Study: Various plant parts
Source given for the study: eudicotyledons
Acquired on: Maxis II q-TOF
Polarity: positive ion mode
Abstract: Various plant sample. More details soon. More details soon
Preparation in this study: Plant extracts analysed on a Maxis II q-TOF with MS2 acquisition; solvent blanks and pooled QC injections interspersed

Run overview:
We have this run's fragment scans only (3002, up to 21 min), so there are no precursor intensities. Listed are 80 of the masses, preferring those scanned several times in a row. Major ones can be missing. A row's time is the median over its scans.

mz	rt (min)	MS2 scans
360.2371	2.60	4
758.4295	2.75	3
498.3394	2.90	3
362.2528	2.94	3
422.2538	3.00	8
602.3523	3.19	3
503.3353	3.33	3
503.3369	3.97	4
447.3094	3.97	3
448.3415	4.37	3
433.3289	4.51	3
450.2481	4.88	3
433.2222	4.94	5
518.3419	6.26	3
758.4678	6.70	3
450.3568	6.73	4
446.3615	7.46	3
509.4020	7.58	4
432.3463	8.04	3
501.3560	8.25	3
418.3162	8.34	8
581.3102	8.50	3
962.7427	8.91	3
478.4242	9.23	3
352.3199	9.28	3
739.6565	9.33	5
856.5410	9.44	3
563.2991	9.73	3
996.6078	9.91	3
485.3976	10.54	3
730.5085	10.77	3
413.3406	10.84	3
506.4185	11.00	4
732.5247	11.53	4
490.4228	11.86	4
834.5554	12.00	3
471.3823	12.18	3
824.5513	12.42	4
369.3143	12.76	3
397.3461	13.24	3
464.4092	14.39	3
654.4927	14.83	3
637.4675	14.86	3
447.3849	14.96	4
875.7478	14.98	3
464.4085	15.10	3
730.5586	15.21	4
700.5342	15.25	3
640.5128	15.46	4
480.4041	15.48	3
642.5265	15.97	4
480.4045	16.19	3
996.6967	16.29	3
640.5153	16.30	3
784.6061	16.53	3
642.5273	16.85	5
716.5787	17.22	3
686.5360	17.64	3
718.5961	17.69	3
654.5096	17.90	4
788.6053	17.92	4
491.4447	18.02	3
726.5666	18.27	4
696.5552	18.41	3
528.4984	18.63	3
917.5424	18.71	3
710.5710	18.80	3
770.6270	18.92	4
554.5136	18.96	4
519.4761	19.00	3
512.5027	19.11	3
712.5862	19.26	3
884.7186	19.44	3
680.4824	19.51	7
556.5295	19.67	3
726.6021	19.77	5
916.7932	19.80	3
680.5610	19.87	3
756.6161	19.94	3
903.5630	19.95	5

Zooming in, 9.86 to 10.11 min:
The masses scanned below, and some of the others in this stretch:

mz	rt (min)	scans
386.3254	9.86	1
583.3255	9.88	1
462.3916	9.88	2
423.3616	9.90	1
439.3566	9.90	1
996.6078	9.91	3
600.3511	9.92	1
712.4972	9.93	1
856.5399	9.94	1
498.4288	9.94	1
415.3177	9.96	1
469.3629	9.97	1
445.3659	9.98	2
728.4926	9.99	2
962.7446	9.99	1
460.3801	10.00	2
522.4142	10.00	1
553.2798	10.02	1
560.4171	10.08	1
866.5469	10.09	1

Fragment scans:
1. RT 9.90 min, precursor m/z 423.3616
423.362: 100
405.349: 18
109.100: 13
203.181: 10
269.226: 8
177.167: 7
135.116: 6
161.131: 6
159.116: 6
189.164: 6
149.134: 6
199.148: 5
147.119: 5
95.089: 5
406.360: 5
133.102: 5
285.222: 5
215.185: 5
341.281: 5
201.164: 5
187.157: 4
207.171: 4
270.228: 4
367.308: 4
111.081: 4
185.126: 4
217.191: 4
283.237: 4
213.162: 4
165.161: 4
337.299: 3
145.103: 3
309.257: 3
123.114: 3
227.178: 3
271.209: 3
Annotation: Assigned product ions: 405.349 C30H45+, 269.226 C20H29+, 203.181 C15H23+, 199.148 C15H19+, 189.164 C14H21+, 109.100 C8H13+. The ion is C30H47O+.

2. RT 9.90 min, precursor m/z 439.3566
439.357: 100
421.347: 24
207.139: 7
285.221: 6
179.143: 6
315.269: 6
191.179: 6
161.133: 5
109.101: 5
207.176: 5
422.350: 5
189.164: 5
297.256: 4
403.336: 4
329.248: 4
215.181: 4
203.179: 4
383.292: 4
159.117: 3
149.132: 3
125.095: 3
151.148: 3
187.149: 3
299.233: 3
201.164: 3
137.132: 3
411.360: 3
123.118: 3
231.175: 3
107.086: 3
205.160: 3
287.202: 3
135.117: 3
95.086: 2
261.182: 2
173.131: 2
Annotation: The ion is C30H47O2+.

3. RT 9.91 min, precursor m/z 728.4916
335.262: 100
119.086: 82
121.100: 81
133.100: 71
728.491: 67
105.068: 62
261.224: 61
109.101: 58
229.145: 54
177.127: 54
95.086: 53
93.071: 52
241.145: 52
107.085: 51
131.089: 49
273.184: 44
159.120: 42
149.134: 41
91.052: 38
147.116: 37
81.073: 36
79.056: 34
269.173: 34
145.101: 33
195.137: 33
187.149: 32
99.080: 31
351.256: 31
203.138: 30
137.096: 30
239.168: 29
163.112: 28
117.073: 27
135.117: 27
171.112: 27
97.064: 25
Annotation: Ion formula probably C39H70NO11+. A better scan would help confirm this.

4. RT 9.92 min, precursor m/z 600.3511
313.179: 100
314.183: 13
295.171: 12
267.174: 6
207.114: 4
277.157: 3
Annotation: Ranked ion formulas (unconfirmed): C34H50NO8+ 0.19. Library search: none.

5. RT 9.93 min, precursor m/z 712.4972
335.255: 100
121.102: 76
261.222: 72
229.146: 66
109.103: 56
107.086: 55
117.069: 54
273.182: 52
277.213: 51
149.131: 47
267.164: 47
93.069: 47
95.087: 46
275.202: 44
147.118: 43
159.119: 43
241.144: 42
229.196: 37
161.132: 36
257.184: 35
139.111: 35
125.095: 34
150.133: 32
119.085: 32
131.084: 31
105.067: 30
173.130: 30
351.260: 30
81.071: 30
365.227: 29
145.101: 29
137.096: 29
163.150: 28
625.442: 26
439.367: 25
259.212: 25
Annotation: Low-mass fragments fit 145.101 C11H13+, 95.087 C7H11+, 81.071 C6H9+. No confident formula. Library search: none.

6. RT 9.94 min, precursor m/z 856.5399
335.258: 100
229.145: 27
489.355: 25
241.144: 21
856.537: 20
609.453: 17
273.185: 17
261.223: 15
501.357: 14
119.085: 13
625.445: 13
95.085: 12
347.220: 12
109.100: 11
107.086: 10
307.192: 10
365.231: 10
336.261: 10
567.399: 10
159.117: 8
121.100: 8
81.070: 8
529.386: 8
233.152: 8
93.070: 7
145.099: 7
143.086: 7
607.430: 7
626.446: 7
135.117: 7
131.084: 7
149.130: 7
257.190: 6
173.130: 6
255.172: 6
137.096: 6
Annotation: No confident formula. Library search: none.

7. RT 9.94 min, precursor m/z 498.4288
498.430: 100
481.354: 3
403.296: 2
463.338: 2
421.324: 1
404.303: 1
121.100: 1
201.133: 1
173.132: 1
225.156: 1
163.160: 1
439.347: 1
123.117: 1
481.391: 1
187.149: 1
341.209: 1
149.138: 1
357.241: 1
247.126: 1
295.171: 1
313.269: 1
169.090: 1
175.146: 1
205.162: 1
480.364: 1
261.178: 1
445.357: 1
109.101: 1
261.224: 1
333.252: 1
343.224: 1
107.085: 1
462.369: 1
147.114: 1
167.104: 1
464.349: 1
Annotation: No confident formula. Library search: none.

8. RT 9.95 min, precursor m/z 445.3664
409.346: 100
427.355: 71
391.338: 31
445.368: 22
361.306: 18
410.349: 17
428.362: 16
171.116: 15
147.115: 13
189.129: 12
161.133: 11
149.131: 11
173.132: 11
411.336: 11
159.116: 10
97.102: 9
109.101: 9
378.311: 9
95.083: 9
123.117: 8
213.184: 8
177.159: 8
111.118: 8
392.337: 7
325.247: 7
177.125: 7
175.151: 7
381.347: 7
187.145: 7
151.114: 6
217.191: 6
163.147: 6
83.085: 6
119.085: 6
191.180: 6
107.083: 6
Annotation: Fragment formulas: 427.355 C29H47O2+, 409.346 C29H45O+. Ion C29H49O3+, likely [M+H]+ of C29H48O3; structure open.

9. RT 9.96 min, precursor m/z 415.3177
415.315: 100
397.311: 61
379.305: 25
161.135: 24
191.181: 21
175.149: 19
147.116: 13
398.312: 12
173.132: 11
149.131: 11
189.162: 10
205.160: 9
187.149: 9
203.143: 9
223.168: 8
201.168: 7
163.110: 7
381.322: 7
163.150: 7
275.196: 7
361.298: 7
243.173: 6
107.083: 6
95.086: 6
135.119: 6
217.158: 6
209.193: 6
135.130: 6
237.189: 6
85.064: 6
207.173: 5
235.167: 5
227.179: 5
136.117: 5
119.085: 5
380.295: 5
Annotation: Peaks explained: 397.311 C27H41O2+, 191.181 C14H23+, 189.162 C14H21+, 173.132 C13H17+. Ion formula probably C27H43O3+.

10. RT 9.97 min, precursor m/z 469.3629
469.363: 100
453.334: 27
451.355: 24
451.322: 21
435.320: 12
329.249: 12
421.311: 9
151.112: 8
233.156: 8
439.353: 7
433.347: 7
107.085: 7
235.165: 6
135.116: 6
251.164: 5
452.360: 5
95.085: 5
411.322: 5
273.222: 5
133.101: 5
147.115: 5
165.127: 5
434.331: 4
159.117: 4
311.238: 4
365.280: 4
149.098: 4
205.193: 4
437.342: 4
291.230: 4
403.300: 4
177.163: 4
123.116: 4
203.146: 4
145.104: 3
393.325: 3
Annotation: Losses from the precursor: H2O to 451.355, CH2O to 439.353. No confident formula. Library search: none.

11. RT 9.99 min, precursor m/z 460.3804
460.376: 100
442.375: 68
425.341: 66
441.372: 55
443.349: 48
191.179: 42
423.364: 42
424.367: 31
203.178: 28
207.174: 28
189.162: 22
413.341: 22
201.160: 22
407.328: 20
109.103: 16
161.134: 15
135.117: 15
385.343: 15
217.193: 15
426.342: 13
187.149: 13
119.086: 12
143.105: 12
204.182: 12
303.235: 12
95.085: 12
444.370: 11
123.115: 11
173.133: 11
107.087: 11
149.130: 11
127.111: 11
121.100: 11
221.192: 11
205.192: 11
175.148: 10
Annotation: Losses from the precursor: NH3 to 443.349, H2O + NH3 to 425.341. Ion C29H50NO3+, likely [M+NH4]+ of C29H46O3; structure open. A better scan would help confirm this.

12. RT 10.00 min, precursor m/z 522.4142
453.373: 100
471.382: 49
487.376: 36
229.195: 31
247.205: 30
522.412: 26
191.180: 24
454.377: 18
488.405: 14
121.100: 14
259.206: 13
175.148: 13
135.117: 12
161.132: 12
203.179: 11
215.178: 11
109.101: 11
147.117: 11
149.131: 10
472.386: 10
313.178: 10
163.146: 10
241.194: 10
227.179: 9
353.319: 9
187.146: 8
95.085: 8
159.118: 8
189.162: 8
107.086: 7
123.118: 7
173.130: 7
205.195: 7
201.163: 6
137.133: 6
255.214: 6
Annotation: Losses from the precursor: H2O + NH3 to 487.376. Assigned ions: 487.376 C31H51O4+, 247.205 C17H27O+, 229.195 C17H25+. Ion C31H56NO5+, likely [M+NH4]+ of C31H52O5; structure open.

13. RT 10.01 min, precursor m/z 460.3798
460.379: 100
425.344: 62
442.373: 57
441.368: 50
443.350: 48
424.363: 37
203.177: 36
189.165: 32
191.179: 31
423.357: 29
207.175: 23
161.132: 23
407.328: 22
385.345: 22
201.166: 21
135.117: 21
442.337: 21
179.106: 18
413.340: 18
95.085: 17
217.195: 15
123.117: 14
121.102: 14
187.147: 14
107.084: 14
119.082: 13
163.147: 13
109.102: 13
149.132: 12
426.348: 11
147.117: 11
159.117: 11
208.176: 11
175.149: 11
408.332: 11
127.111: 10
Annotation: Losses from the precursor: NH3 to 443.350, H2O + NH3 to 425.344, C2H5NO2 to 385.345. Ion C29H50NO3+, likely [M+NH4]+ of C29H46O3; structure open. A better scan would help confirm this.

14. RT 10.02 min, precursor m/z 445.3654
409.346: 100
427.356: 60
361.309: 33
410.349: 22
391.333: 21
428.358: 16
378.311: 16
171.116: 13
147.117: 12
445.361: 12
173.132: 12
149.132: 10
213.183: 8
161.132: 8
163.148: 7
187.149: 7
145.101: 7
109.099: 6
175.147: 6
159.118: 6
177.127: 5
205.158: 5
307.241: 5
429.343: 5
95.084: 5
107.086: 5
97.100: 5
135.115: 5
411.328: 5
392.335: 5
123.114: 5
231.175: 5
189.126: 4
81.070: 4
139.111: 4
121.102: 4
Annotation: Losses from the precursor: H2O to 427.356, 2 H2O to 409.346, 3 H2O to 391.333. Fragments: 427.356 C29H47O2+, 409.346 C29H45O+, 391.333 C29H43+, 361.309 C24H41O2+. Ion C29H49O3+, likely [M+H]+ of C29H48O3; structure open.

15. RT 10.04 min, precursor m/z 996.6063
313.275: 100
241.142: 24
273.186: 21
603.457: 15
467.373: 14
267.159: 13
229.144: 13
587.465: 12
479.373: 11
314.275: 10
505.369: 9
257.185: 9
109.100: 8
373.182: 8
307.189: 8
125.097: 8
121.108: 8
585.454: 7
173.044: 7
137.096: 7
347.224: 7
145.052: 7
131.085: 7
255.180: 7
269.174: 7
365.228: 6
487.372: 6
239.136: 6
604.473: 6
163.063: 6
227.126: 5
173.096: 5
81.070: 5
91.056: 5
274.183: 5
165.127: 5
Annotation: Low-mass fragments fit 125.097 C8H13O+, 81.070 C6H9+. No confident formula. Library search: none.

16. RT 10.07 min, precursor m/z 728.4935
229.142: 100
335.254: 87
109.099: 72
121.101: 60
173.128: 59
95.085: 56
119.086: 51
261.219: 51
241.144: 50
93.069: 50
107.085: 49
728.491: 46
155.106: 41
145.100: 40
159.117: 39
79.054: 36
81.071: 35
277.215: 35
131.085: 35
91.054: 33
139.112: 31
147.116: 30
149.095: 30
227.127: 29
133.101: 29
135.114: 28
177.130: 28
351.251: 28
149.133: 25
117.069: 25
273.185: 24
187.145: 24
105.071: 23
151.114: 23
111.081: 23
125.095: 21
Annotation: Ion formula probably C39H70NO11+. A better scan would help confirm this.

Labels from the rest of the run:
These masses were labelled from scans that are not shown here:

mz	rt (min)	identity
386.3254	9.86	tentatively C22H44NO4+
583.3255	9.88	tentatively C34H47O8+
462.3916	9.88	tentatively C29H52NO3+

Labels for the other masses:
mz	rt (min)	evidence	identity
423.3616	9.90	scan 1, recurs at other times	C30H47O+ (perhaps background, or a peak's tail)
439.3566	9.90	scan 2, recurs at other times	C30H47O2+ (perhaps background, or a peak's tail)
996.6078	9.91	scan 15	unassigned
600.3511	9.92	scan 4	unassigned
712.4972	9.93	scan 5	unassigned
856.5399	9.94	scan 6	unassigned
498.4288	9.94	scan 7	unassigned
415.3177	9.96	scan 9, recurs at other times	tentatively C27H43O3+ (perhaps background, or a peak's tail)
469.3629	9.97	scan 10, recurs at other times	unassigned (perhaps background, or a peak's tail)
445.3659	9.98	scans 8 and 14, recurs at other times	probably C29H48O3 [M+H]+ (perhaps background, or a peak's tail)
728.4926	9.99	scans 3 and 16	tentatively C39H70NO11+
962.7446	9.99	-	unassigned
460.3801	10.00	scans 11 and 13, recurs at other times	probably C29H46O3 [M+NH4]+ (perhaps background, or a peak's tail)
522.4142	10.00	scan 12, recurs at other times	probably C31H52O5 [M+NH4]+ (perhaps background, or a peak's tail)
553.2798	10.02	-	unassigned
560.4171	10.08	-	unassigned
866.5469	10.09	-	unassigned